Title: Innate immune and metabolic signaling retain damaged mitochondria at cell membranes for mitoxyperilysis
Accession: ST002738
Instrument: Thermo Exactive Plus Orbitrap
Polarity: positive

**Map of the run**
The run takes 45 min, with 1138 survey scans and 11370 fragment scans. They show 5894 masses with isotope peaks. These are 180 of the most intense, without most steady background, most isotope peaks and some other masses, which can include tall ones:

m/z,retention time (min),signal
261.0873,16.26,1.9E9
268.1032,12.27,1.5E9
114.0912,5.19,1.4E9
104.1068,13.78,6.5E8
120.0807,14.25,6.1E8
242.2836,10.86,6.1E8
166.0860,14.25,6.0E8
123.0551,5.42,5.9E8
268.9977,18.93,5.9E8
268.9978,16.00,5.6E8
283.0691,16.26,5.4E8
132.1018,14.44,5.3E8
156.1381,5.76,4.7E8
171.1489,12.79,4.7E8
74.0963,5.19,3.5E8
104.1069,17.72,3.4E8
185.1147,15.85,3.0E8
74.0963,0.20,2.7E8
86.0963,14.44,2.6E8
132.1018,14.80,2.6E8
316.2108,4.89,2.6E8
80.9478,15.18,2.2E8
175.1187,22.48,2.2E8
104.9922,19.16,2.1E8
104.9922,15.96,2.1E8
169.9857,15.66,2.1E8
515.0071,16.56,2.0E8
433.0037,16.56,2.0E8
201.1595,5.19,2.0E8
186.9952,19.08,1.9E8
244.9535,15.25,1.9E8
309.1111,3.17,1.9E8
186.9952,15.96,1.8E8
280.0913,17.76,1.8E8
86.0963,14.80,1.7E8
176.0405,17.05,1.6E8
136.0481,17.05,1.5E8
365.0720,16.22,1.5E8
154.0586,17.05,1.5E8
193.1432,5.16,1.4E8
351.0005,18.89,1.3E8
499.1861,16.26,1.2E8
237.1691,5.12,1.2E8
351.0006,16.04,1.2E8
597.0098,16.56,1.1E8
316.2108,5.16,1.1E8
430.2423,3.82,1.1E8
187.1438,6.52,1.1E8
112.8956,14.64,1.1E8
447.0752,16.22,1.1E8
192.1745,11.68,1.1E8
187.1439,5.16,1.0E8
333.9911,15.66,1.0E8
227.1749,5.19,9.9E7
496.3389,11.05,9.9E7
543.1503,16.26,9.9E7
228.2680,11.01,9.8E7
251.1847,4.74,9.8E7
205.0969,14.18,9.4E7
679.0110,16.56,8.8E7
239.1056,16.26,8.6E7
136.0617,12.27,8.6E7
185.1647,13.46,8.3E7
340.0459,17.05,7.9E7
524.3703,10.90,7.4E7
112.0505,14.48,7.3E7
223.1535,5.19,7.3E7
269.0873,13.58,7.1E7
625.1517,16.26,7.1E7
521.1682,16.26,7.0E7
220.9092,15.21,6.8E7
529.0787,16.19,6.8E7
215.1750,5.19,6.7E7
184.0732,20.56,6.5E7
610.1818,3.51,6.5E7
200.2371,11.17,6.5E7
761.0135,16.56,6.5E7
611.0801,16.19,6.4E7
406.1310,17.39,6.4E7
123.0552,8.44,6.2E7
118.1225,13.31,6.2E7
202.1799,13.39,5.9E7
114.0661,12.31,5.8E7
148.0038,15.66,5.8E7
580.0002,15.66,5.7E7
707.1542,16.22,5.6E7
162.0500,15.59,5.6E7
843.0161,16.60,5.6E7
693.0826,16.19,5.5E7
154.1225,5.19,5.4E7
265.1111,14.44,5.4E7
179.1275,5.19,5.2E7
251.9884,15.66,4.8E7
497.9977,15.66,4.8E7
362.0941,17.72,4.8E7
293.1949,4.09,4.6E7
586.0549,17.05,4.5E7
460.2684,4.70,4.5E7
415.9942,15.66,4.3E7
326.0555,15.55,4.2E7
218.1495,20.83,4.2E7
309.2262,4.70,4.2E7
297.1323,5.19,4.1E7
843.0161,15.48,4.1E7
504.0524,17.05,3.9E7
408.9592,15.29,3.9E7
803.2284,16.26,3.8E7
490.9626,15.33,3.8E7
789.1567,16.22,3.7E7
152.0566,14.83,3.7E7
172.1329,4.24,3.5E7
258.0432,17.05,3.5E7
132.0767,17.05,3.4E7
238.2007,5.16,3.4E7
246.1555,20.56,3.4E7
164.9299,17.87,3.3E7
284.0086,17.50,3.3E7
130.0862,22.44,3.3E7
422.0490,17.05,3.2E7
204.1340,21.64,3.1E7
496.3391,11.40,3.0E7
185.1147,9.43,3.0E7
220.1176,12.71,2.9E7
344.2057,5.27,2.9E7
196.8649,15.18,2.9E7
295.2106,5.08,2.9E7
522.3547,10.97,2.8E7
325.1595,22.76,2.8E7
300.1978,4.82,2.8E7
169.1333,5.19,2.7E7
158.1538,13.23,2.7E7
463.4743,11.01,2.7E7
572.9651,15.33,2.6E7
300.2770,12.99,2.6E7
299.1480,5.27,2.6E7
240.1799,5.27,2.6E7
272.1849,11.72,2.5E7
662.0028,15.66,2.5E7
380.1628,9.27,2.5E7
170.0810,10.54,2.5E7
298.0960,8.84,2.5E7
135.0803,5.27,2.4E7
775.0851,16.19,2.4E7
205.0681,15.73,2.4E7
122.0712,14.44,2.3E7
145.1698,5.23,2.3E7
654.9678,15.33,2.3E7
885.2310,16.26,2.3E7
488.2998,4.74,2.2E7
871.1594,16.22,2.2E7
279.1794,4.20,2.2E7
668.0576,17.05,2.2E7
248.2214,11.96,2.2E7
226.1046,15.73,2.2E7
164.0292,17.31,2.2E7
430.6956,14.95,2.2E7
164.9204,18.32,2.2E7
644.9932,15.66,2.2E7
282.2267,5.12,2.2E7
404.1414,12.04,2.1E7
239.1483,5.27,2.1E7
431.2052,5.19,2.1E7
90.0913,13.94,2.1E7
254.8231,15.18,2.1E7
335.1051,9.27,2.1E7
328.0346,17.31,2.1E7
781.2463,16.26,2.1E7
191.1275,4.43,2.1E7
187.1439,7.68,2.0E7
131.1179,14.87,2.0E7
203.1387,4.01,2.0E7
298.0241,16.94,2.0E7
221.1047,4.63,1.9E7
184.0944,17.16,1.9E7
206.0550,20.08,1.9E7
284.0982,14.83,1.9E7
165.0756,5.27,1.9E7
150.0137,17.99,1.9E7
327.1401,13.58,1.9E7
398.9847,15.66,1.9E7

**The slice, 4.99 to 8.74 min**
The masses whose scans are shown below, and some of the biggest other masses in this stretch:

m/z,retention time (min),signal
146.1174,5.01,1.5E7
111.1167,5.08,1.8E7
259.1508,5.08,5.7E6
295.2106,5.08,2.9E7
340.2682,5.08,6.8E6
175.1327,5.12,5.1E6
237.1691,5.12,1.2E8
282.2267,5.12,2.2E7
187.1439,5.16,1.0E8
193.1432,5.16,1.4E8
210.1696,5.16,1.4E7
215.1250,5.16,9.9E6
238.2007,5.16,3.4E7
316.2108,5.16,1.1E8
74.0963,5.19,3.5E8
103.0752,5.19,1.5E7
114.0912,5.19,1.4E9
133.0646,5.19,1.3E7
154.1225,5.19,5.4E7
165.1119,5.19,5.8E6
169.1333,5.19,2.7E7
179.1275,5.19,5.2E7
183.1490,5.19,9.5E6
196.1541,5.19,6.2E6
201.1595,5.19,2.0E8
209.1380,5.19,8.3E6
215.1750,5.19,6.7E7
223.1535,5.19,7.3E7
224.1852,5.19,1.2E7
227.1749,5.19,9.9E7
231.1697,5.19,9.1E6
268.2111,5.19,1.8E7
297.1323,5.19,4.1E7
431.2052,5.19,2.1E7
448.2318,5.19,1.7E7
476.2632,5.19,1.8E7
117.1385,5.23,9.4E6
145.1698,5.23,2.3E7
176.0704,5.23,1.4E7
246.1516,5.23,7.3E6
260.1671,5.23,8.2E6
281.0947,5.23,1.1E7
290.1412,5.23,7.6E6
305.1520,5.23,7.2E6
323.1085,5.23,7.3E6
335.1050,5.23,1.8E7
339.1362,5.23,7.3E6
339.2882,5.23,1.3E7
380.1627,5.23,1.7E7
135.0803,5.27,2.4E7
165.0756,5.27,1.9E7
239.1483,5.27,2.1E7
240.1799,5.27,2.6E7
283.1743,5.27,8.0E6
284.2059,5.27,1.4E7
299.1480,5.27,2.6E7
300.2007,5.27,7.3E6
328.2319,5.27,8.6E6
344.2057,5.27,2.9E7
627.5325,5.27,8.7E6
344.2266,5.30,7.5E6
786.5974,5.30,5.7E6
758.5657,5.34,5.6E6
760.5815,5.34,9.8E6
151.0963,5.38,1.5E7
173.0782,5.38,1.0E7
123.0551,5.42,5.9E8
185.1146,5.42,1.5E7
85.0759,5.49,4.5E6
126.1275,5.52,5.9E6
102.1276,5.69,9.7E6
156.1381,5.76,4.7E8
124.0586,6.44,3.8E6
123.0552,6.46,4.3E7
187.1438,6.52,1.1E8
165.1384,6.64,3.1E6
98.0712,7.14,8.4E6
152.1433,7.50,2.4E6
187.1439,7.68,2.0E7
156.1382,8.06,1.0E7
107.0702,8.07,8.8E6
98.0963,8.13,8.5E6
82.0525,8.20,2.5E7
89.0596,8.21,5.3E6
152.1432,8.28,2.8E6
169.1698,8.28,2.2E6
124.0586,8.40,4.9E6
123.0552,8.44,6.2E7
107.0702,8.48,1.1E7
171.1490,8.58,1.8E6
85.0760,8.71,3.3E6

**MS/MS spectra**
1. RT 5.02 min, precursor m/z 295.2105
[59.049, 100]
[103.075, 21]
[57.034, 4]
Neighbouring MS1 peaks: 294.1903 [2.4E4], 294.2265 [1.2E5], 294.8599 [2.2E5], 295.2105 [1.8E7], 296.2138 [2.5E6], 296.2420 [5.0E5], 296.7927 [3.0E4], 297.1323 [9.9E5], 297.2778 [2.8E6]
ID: Likely formula C14H30O6 ([M+H]+, ion C14H31O6+). Confidence 0.99. Likely class: Organooxygen compounds.
Fragment ions: m/z 57.034 C3H5O+ | m/z 59.049 C3H7O+ | m/z 103.075 C5H11O2+
Ranked candidates for C14H30O6 [M+H]+: 8% COCCOCCCOCCCOCCOCCOC (in silico) | 6% CC(O)COCC(C)OCCOC(C)COCC(C)O | 5% CC(O)COC(C)COCCOCC(C)OCC(C)O | 3% OCCCOCCCOCCCOCCOCCCO (in silico) | 78% other

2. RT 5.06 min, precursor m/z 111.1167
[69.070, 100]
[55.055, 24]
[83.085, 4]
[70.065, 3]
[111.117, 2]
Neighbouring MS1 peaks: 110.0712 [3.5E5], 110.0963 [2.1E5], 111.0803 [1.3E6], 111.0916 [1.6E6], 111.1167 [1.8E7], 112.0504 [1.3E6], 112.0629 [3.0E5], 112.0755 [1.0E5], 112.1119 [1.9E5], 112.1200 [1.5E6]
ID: Composition C8H15+; not identified further. May be an in-source fragment. Confidence 1.00.
Fragment ions: m/z 55.055 C4H7+ | m/z 69.070 C5H9+ | m/z 83.085 C6H11+ | m/z 111.117 precursor

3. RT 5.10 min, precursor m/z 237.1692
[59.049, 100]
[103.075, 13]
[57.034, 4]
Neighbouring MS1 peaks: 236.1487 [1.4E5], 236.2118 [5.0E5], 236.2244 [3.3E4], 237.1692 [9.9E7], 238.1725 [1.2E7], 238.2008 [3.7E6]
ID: Likely formula C11H24O5 ([M+H]+, ion C11H25O5+). Confidence 0.99. Likely class: Organooxygen compounds.
Fragment ions: m/z 59.049 C3H7O+ | m/z 103.075 C5H11O2+

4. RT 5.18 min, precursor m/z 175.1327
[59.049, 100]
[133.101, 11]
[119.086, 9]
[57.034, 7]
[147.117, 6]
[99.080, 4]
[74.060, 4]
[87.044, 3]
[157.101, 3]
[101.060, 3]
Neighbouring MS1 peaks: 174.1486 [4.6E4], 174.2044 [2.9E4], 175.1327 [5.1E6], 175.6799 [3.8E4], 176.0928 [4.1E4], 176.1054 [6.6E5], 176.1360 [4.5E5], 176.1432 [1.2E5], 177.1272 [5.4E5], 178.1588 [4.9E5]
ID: Likely formula C9H18O3 ([M+H]+, ion C9H19O3+). Confidence 0.97.
Fragment ions: m/z 57.034 C3H5O+ | m/z 59.049 C3H7O+ | m/z 99.080 C6H11O+
Ranked candidates for C9H18O3 [M+H]+: 49% 2,4,6-Triethyl-1,3,5-trioxane, CCC1OC(CC)OC(CC)O1 | 51% other

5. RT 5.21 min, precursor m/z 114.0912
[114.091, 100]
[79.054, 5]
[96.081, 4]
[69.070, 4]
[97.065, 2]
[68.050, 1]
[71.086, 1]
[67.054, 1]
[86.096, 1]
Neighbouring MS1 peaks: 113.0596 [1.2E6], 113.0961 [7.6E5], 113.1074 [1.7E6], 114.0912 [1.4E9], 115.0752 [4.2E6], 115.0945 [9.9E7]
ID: Composition C6H12NO+; not identified further. Confidence 1.00.
Fragment ions: m/z 67.054 C5H7+ | m/z 68.050 C4H6N+ | m/z 69.070 C5H9+ | m/z 71.086 C5H11+ | m/z 79.054 C6H7+ | m/z 86.096 C5H12N+ | m/z 96.081 C6H10N+ | m/z 97.065 C6H9O+ | m/z 114.091 precursor

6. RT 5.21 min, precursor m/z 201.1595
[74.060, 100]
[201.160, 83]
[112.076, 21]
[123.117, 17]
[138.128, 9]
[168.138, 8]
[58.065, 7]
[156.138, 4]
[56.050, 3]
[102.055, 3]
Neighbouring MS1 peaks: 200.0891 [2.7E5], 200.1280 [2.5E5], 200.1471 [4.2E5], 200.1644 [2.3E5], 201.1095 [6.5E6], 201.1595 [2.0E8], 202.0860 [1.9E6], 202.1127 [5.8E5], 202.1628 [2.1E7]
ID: Likely formula C10H20N2O2 ([M+H]+, ion C10H21N2O2+). Confidence 0.87.
Fragment ions: m/z 58.065 C3H8N+ | m/z 74.060 C3H8NO+ | m/z 112.076 C6H10NO+ | m/z 123.117 C9H15+ | m/z 138.128 C9H16N+ | m/z 201.160 precursor
Ranked candidates for C10H20N2O2 [M+H]+: 62% N-(1-hydroxy-2,2,6,6-tetramethylpiperidin-4-yl)formamide, CC1(C)CC(NC=O)CC(C)(C)N1O | 38% other

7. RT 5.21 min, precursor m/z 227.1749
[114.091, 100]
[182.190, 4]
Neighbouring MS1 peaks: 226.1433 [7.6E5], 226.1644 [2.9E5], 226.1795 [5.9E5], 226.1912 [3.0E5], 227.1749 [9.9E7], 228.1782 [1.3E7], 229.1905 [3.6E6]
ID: Composition C12H23N2O2+; not identified further. Confidence 0.94.
Fragment ions: m/z 114.091 C6H12NO+

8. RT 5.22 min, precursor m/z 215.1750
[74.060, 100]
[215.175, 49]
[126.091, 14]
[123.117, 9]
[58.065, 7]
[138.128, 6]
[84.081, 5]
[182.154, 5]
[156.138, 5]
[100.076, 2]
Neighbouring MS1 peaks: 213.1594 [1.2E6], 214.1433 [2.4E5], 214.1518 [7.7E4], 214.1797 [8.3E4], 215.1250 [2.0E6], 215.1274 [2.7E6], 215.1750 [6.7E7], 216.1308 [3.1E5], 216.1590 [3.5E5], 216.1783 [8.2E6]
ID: Likely formula C11H22N2O2 ([M+H]+, ion C11H23N2O2+). Confidence 0.98. Likely class: Piperidines.
Fragment ions: m/z 58.065 C3H8N+ | m/z 74.060 C3H8NO+ | m/z 84.081 C5H10N+ | m/z 123.117 C9H15+ | m/z 126.091 C7H12NO+ | m/z 138.128 C9H16N+ | m/z 156.138 C9H18NO+ | m/z 215.175 precursor
Ranked candidates for C11H22N2O2 [M+H]+: 42% N-(1-hydroxy-2,2,6,6-tetramethylpiperidin-4-yl)acetamide, CC(=O)NC1CC(C)(C)N(O)C(C)(C)C1 | 17% N-(1-hydroxy-2,2,6,6-tetramethylpiperidin-3-yl)acetamide, CC(=O)NC1CCC(C)(C)N(O)C1(C)C | 6% CC(=O)NCC1CC(C)(C)N(O)C1(C)C | 6% N-(1-hydroxy-2,2,3,3-tetramethylpiperidin-4-yl)acetamide, CC(=O)NC1CCN(O)C(C)(C)C1(C)C | 5% N-(1-hydroxy-2,2,4,6-tetramethylpiperidin-4-yl)acetamide, CC(=O)NC1(C)CC(C)N(O)C(C)(C)C1 | 24% other

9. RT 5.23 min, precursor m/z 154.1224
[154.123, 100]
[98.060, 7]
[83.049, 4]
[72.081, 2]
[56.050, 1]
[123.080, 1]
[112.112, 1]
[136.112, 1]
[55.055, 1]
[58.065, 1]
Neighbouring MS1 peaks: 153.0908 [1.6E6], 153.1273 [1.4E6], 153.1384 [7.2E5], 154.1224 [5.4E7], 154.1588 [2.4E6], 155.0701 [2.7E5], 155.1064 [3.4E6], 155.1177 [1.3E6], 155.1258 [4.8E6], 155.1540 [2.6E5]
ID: Composition C9H16NO+; not identified further. May be an in-source fragment. Confidence 0.99.
Fragment ions: m/z 55.055 C4H7+ | m/z 56.050 C3H6N+ | m/z 58.065 C3H8N+ | m/z 72.081 C4H10N+ | m/z 83.049 C5H7O+ | m/z 98.060 C5H8NO+ | m/z 112.112 C7H14N+ | m/z 123.080 C8H11O+ | m/z 136.112 C9H14N+ | m/z 154.123 precursor

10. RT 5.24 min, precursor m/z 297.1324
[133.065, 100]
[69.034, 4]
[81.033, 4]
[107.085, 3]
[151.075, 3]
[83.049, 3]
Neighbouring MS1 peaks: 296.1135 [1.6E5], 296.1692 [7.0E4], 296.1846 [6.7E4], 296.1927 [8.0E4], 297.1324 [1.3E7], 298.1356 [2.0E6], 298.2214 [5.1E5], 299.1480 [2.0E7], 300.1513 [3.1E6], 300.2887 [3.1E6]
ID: Likely formula C15H20O6 ([M+H]+, ion C15H21O6+). Confidence 0.91.
Fragment ions: m/z 133.065 C9H9O+

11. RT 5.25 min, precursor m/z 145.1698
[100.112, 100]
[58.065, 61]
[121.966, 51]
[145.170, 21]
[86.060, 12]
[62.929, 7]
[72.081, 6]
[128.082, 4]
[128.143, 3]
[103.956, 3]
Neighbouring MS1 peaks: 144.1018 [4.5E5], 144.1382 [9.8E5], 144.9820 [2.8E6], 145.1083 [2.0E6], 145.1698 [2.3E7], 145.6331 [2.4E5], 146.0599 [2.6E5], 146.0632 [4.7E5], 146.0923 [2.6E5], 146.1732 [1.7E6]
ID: Likely formula C8H20N2 ([M+H]+, ion C8H21N2+). Confidence 0.99. Likely class: Organonitrogen compounds.
Fragment ions: m/z 58.065 C3H8N+ | m/z 72.081 C4H10N+ | m/z 100.112 C6H14N+ | m/z 145.170 precursor

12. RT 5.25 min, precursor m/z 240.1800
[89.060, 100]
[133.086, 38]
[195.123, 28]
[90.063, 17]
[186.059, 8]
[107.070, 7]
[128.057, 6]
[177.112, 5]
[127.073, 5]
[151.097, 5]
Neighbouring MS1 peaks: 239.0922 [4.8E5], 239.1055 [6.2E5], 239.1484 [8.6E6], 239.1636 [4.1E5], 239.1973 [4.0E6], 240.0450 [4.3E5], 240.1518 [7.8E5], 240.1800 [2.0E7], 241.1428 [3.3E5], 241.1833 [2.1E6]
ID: Composition C10H26NO5+; not identified further. Another ion of the same compound would help confirm this. Confidence 0.98.
Fragment ions: m/z 89.060 C4H9O2+ | m/z 107.070 C4H11O3+ | m/z 151.097 C6H15O4+ | m/z 177.112 C8H17O4+ | m/z 195.123 C8H19O5+

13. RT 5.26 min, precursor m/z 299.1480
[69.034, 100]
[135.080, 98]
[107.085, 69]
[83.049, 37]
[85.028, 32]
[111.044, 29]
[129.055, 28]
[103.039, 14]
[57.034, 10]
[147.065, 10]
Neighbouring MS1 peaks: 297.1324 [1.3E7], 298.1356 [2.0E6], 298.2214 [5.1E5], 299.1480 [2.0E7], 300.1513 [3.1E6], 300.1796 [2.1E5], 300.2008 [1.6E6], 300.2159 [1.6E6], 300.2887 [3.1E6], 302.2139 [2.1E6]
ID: Likely formula C15H22O6 ([M+H]+, ion C15H23O6+). Confidence 0.98.
Fragment ions: m/z 57.034 C3H5O+ | m/z 69.034 C4H5O+ | m/z 83.049 C5H7O+ | m/z 85.028 C4H5O2+ | m/z 103.039 C4H7O3+ | m/z 107.085 C8H11+ | m/z 111.044 C6H7O2+ | m/z 129.055 C6H9O3+ | m/z 135.080 C9H11O+ | m/z 147.065 C6H11O4+
Ranked candidates for C15H22O6 [M+H]+: 14% Cc1ccc(C2OCC(O)C(C(O)C(O)CO)O2)cc1C | 11% Cc1ccc(C2OC(CO)C(O)C(C(O)CO)O2)cc1C | 5% Cc1ccc(C2OCC(O)C(C(O)C(O)CO)O2)c(C)c1 | 70% other

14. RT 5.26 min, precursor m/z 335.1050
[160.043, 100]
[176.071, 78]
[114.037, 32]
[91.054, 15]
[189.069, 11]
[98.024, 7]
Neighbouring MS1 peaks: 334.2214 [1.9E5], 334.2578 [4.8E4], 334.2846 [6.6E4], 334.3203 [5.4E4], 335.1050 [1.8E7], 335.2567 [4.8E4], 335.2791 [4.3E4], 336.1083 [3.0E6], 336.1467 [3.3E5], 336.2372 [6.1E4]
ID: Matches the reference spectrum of Penicillin G. Formula C16H18N2O4S, ion [M+H]+, structure CC1(C)SC2C(NC(=O)Cc3ccccc3)C(=O)N2C1C(=O)O. Compound class: Organic acids and derivatives > Carboxylic acids and derivatives.
Fragment ions: m/z 91.054 C7H7+ benzyl/tropylium | m/z 98.024 C4H4NO2+ | m/z 114.037 C5H8NS+ | m/z 160.043 C6H10NO2S+ | m/z 176.071 C10H10NO2+

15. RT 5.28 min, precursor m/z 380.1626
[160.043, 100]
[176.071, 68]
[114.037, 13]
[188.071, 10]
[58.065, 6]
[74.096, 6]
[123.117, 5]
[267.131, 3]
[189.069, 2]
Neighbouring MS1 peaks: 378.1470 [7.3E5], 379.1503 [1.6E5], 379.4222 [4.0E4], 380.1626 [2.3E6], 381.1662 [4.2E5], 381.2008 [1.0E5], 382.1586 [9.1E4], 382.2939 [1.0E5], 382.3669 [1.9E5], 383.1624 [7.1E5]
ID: Ranked ion formulas (unconfirmed): C18H26N3O4S+, score 0.88. The first would be C18H25N3O4S as [M+H]+. If C18H26N3O4S+: assigned product ions: 188.071 C11H10NO2+, 176.071 C10H10NO2+, 160.043 C6H10NO2S+, 123.117 C9H15+, 114.037 C5H8NS+, 74.096 C4H12N+, 58.065 C3H8N+.

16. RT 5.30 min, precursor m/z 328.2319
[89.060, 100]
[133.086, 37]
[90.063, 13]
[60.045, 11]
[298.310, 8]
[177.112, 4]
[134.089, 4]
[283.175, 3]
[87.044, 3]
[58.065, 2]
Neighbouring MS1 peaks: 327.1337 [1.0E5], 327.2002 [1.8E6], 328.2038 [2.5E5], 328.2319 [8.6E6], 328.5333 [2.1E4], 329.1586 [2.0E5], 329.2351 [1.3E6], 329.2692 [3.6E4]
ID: Likely formula C14H30O7 ([M+NH4]+, ion C14H34NO7+). Confidence 0.92. Likely class: Organooxygen compounds.
Fragment ions: m/z 89.060 C4H9O2+ | m/z 133.086 C6H13O3+ | m/z 177.112 C8H17O4+
Ranked candidates for C14H30O7 [M+NH4]+: 48% CCOCCOCCOCCOCCOCCOCCO | 3% CCC(O)COCCOCCOCCOCCOCCO | 49% other

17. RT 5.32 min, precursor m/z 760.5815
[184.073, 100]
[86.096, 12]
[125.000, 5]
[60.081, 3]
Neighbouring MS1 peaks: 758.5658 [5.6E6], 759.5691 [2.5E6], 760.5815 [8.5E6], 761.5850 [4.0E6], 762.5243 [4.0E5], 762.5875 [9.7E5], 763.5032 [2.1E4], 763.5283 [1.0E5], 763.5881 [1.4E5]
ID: [M+H]+ of PC 34:1, C42H82NO8P (rule-based lipid annotation).
Fragment ions: m/z 86.096 C5H12N+ | m/z 125.000 C2H6O4P+ | m/z 184.073 C5H15NO4P+

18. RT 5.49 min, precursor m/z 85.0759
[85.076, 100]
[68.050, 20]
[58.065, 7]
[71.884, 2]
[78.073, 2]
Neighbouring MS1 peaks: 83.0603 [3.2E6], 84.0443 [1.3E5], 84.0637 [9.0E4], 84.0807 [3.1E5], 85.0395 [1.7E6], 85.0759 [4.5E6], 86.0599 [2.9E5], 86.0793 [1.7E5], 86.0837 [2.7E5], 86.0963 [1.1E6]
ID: Composition C4H9N2+; not identified further. Confidence 0.99.
Fragment ions: m/z 58.065 C3H8N+ | m/z 68.050 C4H6N+ | m/z 85.076 precursor

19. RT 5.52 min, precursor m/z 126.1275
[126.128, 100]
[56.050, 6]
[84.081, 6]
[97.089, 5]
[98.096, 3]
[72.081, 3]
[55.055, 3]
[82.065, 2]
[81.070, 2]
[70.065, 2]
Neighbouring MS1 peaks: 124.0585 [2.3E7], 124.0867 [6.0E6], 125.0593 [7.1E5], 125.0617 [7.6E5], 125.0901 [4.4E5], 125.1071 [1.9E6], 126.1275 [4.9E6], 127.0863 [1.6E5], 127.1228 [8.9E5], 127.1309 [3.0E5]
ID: Composition C8H16N+; not identified further. Confidence 0.98.
Fragment ions: m/z 55.055 C4H7+ | m/z 56.050 C3H6N+ | m/z 70.065 C4H8N+ | m/z 72.081 C4H10N+ | m/z 81.070 C6H9+ | m/z 82.065 C5H8N+ | m/z 84.081 C5H10N+ | m/z 98.096 C6H12N+ | m/z 126.128 precursor

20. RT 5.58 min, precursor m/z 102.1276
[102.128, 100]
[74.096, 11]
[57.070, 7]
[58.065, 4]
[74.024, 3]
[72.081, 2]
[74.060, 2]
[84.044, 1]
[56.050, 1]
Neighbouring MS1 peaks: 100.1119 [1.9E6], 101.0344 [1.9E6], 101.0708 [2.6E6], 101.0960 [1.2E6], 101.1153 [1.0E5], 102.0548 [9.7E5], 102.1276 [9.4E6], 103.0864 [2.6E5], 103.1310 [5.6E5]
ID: Likely formula C6H15N ([M+H]+, ion C6H16N+). Confidence 0.89. Likely class: Organonitrogen compounds.
Fragment ions: m/z 57.070 C4H9+ | m/z 58.065 C3H8N+ | m/z 72.081 C4H10N+ | m/z 74.096 C4H12N+ | m/z 102.128 precursor
Ranked candidates for C6H15N [M+H]+: 46% Triethylamine, CCN(CC)CC | 10% N,N-dimethylbutylamine, CCCCN(C)C | 44% other

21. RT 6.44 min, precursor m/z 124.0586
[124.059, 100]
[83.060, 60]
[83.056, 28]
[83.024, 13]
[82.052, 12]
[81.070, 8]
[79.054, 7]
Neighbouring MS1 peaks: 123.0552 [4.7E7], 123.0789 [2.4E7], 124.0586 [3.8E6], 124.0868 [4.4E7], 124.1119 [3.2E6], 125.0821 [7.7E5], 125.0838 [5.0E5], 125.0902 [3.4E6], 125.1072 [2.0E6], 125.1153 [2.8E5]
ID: Unassigned. The spectrum may be mixed.

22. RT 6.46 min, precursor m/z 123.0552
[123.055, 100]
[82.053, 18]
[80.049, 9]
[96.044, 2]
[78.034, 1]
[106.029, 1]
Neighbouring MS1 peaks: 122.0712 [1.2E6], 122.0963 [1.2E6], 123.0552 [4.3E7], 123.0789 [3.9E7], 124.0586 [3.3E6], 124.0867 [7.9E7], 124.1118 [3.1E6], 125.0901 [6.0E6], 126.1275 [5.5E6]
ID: Tentatively Nicotinamide, NC(=O)c1cccnc1 or a related isomer (C6H6N2O, [M+H]+). Confidence 0.68. Likely class: Pyridines and derivatives.
Fragment ions: m/z 80.049 C5H6N+ | m/z 96.044 C5H6NO+ | m/z 123.055 precursor
Ranked candidates for C6H6N2O [M+H]+: 44% Nicotinamide, NC(=O)c1cccnc1 | 56% other

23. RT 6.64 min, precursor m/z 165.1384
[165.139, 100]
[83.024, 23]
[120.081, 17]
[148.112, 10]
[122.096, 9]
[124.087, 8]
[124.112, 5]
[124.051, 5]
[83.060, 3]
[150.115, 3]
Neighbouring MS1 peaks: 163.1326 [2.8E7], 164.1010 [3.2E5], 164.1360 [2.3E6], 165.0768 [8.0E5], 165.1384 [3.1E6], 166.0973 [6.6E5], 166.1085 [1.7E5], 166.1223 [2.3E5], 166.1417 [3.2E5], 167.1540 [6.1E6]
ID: Likely formula C10H16N2 ([M+H]+, ion C10H17N2+). Confidence 0.86.
Fragment ions: m/z 83.060 C4H7N2+ | m/z 120.081 C8H10N+ | m/z 122.096 C8H12N+ | m/z 124.112 C8H14N+ | m/z 148.112 C10H14N+ | m/z 165.139 precursor

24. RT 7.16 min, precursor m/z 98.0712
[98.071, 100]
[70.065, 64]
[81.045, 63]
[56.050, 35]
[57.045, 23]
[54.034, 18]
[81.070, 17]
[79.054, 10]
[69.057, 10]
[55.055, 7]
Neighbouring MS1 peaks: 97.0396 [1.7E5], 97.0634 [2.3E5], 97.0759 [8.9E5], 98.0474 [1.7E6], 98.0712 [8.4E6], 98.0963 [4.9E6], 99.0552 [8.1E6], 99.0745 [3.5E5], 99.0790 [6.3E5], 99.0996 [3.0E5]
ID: Composition C4H8N3+; not identified further. Confidence 1.00.
Fragment ions: m/z 54.034 C3H4N+ | m/z 56.050 C3H6N+ | m/z 57.045 C2H5N2+ | m/z 81.045 C4H5N2+ | m/z 98.071 precursor

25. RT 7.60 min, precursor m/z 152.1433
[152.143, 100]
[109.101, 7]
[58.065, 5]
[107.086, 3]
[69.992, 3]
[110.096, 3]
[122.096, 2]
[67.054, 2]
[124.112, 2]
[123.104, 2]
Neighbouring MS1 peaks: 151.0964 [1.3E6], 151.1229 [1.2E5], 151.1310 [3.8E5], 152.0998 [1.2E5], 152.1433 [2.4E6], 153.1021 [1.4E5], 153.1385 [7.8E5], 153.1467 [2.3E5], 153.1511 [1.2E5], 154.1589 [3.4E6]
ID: Composition C10H18N+; not identified further. Confidence 0.93.
Fragment ions: m/z 58.065 C3H8N+ | m/z 67.054 C5H7+ | m/z 107.086 C8H11+ | m/z 109.101 C8H13+ | m/z 110.096 C7H12N+ | m/z 122.096 C8H12N+ | m/z 124.112 C8H14N+ | m/z 152.143 precursor

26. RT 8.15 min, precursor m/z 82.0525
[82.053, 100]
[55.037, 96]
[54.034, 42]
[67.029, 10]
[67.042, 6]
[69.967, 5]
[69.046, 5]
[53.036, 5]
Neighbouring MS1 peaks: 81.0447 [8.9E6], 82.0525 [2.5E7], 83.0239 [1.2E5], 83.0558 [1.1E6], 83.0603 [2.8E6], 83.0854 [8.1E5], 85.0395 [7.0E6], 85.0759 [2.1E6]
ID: Small ions: 67.029 C3H3N2+, 54.034 C3H4N+.

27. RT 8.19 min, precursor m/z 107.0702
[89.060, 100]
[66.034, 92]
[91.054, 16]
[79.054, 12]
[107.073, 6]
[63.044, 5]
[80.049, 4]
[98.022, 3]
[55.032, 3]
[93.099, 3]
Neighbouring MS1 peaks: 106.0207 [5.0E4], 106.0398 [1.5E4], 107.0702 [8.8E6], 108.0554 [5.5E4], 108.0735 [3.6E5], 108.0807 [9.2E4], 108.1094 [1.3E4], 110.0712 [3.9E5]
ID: Likely Diethylene glycol, OCCOCCO (C4H10O3, [M+H]+).

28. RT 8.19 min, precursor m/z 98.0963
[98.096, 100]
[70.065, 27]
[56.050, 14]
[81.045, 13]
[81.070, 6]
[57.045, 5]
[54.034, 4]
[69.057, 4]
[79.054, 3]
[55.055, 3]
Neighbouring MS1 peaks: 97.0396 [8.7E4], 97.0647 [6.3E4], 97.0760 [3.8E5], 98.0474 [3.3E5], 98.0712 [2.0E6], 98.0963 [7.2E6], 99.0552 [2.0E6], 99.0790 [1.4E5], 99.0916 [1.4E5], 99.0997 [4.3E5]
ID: Composition C6H12N+; not identified further. Confidence 0.99.
Fragment ions: m/z 54.034 C3H4N+ | m/z 55.055 C4H7+ | m/z 56.050 C3H6N+ | m/z 70.065 C4H8N+ | m/z 81.070 C6H9+ | m/z 98.096 precursor

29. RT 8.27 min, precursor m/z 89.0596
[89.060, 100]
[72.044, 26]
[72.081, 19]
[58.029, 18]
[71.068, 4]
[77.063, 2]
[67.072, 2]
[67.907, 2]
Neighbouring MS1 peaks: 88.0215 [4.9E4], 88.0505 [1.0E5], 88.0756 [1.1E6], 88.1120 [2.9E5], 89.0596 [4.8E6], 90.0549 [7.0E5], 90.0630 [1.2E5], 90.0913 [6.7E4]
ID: Small ions: 58.029 C2H4NO+.

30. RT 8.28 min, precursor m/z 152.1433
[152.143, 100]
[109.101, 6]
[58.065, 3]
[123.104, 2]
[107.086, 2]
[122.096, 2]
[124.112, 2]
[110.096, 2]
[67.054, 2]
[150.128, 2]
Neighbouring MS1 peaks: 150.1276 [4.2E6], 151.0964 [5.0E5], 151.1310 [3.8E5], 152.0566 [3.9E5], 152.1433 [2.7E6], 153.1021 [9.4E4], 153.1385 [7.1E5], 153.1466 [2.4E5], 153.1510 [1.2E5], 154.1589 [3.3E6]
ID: Composition C10H18N+; not identified further. Confidence 0.93.
Fragment ions: m/z 58.065 C3H8N+ | m/z 67.054 C5H7+ | m/z 107.086 C8H11+ | m/z 109.101 C8H13+ | m/z 110.096 C7H12N+ | m/z 122.096 C8H12N+ | m/z 124.112 C8H14N+ | m/z 152.143 precursor

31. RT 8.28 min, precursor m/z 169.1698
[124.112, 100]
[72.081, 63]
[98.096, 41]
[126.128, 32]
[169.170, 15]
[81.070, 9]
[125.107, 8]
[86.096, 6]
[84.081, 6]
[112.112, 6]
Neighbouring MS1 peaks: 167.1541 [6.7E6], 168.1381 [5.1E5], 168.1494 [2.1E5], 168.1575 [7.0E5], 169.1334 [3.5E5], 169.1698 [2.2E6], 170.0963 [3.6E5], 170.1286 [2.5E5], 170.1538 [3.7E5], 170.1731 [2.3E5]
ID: Composition C10H21N2+; not identified further. Confidence 0.97.
Fragment ions: m/z 72.081 C4H10N+ | m/z 81.070 C6H9+ | m/z 84.081 C5H10N+ | m/z 86.096 C5H12N+ | m/z 98.096 C6H12N+ | m/z 112.112 C7H14N+ | m/z 124.112 C8H14N+ | m/z 125.107 C7H13N2+ | m/z 126.128 C8H16N+ | m/z 169.170 precursor

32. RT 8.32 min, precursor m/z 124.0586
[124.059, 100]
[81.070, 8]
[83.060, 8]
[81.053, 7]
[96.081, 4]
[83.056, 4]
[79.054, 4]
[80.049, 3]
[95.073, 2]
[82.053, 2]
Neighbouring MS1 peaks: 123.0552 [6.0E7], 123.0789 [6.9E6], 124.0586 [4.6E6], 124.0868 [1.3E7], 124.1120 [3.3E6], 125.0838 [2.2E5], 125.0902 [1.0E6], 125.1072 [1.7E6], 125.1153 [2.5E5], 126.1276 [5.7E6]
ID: Precursor loses HNCO to 81.053. The spectrum may be mixed.

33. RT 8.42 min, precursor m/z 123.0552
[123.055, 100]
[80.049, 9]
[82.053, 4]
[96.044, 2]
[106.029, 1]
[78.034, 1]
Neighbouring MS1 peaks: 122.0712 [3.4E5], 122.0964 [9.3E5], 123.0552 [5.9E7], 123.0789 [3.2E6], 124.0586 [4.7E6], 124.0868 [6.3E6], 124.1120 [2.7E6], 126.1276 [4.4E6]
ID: Composition C6H7N2O+; not identified further. Confidence 1.00.
Fragment ions: m/z 78.034 C5H4N+ | m/z 80.049 C5H6N+ | m/z 96.044 C5H6NO+ | m/z 106.029 C6H4NO+ | m/z 123.055 precursor

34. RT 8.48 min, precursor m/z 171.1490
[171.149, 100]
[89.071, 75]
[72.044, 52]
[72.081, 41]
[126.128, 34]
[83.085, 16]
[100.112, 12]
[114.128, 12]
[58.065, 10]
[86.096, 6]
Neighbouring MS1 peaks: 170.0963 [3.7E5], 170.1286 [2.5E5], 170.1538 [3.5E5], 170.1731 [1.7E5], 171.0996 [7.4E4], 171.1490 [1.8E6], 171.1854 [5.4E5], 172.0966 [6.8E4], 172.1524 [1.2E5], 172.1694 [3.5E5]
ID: Likely formula C9H18N2O ([M+H]+, ion C9H19N2O+). Confidence 0.93.
Fragment ions: m/z 58.065 C3H8N+ | m/z 72.044 C3H6NO+ | m/z 72.081 C4H10N+ | m/z 83.085 C6H11+ | m/z 86.096 C5H12N+ | m/z 89.071 C3H9N2O+ | m/z 100.112 C6H14N+ | m/z 114.128 C7H16N+ | m/z 126.128 C8H16N+ | m/z 171.149 precursor
Ranked candidates for C9H18N2O [M+H]+: 10% 3-Cyclohexyl-1,1-dimethylurea, CN(C)C(=O)NC1CCCCC1 | 90% other

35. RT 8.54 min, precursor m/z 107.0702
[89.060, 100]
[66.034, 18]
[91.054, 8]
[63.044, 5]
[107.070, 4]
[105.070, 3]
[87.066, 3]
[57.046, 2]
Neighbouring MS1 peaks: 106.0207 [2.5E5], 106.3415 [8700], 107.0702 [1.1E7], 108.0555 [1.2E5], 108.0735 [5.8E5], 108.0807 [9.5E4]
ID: Tentatively Diethylene glycol, OCCOCCO or a related isomer (C4H10O3, [M+H]+). Confidence 0.52. Likely class: Organooxygen compounds.
Fragment ions: m/z 63.044 C2H7O2+ | m/z 89.060 C4H9O2+ | m/z 107.070 precursor
Ranked candidates for C4H10O3 [M+H]+: 46% Diethylene glycol, OCCOCCO | 54% other

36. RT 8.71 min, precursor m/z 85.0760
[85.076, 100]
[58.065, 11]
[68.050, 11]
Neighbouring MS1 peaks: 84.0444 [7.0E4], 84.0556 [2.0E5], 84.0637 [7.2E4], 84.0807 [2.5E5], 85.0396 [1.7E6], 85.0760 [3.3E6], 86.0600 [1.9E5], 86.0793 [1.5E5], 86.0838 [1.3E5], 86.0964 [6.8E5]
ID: Likely formula C4H8N2 ([M+H]+, ion C4H9N2+). Confidence 0.71.
Fragment ions: m/z 58.065 C3H8N+ | m/z 68.050 C4H6N+ | m/z 85.076 precursor
Ranked candidates for C4H8N2 [M+H]+: 6% 4-aminobutanenitrile, N#CCCCN | 4% 2-methylpropane-1,3-diimine, CC(C=N)C=N | 90% other

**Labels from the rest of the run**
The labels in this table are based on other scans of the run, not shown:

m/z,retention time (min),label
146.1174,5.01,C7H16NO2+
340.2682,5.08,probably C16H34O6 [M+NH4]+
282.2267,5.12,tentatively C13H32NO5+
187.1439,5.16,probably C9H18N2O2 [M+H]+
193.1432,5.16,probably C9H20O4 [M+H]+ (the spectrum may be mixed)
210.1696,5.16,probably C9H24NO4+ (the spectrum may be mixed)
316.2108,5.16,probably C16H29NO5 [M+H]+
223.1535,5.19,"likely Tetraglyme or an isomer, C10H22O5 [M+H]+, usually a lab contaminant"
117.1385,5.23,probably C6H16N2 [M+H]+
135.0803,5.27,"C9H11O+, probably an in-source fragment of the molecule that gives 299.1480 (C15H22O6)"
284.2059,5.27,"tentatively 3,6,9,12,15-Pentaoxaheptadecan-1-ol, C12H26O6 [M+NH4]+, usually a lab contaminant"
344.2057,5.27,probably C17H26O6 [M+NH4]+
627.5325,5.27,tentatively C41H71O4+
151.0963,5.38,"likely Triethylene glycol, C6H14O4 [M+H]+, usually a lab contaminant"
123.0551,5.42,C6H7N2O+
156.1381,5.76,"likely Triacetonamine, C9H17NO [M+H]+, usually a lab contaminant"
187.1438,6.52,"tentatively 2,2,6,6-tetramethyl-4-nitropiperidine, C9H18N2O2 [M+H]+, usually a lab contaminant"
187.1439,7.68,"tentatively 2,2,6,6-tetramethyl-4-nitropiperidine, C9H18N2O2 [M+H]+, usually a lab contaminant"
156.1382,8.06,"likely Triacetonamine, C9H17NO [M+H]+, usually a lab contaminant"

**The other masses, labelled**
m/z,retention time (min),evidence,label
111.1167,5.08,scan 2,C8H15+
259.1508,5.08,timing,probably [M+Na]+ of the molecule that gives 237.1691 (C11H24O5)
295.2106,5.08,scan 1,probably C14H30O6 [M+H]+
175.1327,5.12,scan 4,probably C9H18O3 [M+H]+
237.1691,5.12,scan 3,probably C11H24O5 [M+H]+
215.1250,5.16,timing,probably [M+Na]+ of the molecule that gives 193.1432 (C9H20O4)
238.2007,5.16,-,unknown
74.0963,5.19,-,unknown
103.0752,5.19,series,"probably a PEG-type polymer or detergent, one of a series 44.026 Da apart in neutral mass"
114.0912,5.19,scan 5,C6H12NO+
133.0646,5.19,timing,probably an in-source fragment of the molecule that gives 297.1323 (C15H20O6)
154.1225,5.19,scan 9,C9H16NO+
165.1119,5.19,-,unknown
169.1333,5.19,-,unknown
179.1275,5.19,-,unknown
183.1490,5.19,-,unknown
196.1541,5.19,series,"probably a PEG-type polymer or detergent, one of a series 44.026 Da apart in neutral mass"
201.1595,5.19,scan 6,probably C10H20N2O2 [M+H]+
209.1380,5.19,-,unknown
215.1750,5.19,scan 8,probably C11H22N2O2 [M+H]+
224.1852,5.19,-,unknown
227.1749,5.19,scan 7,C12H23N2O2+
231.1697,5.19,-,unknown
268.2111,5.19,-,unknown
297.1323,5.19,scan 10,probably C15H20O6 [M+H]+
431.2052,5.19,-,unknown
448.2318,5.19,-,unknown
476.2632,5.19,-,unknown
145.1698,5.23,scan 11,probably C8H20N2 [M+H]+
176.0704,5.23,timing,probably an in-source fragment of the molecule that gives 335.1050 (putatively Penicillin G)
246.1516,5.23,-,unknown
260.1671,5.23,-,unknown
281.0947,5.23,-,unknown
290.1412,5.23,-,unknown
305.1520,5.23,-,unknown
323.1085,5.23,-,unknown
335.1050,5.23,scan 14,"putatively Penicillin G, C16H18N2O4S [M+H]+"
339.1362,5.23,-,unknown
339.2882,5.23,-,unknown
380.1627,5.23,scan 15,unknown
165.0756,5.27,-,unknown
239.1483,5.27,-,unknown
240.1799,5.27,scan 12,"probably C10H26NO5+, in a PEG-type series, so probably a contaminant"
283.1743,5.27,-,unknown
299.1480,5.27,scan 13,probably C15H22O6 [M+H]+
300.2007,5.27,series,"probably a PEG-type polymer or detergent, one of a series 44.026 Da apart in neutral mass"
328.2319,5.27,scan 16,"probably C14H30O7 [M+NH4]+, in a PEG-type series, so probably a contaminant"
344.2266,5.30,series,"probably a PEG-type polymer or detergent, one of a series 44.026 Da apart in neutral mass"
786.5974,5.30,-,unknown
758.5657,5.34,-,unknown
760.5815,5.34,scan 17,"PC 34:1, C42H82NO8P [M+H]+"
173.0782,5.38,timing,"probably [M+Na]+ of the molecule that gives 151.0963 (likely Triethylene glycol), usually a lab contaminant"
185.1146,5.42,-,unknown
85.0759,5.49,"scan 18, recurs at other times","C4H9N2+ (perhaps background, or a peak's tail)"
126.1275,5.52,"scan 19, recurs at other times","C8H16N+ (perhaps background, or a peak's tail)"
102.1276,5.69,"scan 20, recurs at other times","probably C6H15N [M+H]+ (perhaps background, or a peak's tail)"
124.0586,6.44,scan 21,unknown
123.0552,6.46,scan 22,"tentatively Nicotinamide or an isomer, C6H6N2O [M+H]+"
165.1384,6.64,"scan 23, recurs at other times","probably C10H16N2 [M+H]+ (perhaps background, or a peak's tail)"
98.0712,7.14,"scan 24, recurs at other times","C4H8N3+ (perhaps background, or a peak's tail)"
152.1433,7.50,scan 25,C10H18N+
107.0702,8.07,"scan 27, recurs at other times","likely Diethylene glycol, C4H10O3 [M+H]+, usually a lab contaminant (perhaps background, or a peak's tail)"
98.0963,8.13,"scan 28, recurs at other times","C6H12N+ (perhaps background, or a peak's tail)"
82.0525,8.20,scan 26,unknown
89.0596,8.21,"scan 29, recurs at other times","unknown (perhaps background, or a peak's tail)"
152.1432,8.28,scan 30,C10H18N+
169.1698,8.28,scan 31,C10H21N2+
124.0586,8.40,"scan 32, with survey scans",probably an isotope peak of 123.0552
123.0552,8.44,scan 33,C6H7N2O+
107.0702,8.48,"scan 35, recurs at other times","tentatively Diethylene glycol or an isomer, C4H10O3 [M+H]+, usually a lab contaminant (perhaps background, or a peak's tail)"
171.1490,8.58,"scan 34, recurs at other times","probably C9H18N2O [M+H]+ (perhaps background, or a peak's tail)"
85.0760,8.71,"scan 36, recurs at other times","probably C4H8N2 [M+H]+ (perhaps background, or a peak's tail)"

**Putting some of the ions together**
- At 5.12 min, 2 masses probably come from one molecule, C11H24O5: 237.1691 [M+H]+ and 259.1508 [M+Na]+.
- At 5.16 min, 2 masses probably come from one molecule, C9H20O4: 193.1432 [M+H]+ and 215.1250 [M+Na]+.
- At 5.19 min, 2 masses probably come from one molecule, C15H20O6: 297.1323 [M+H]+ and 133.0646 fragment.
- At 5.23 min, 2 masses probably come from one molecule, putatively Penicillin G (C16H18N2O4S): 335.1050 [M+H]+ and 176.0704 fragment.
- At 5.27 min, 2 masses probably come from one molecule, C15H22O6: 299.1480 [M+H]+ and 135.0803 fragment.
- At 5.38 min, 2 masses probably come from one molecule, likely Triethylene glycol (C6H14O4), usually a lab contaminant: 151.0963 [M+H]+ and 173.0782 [M+Na]+.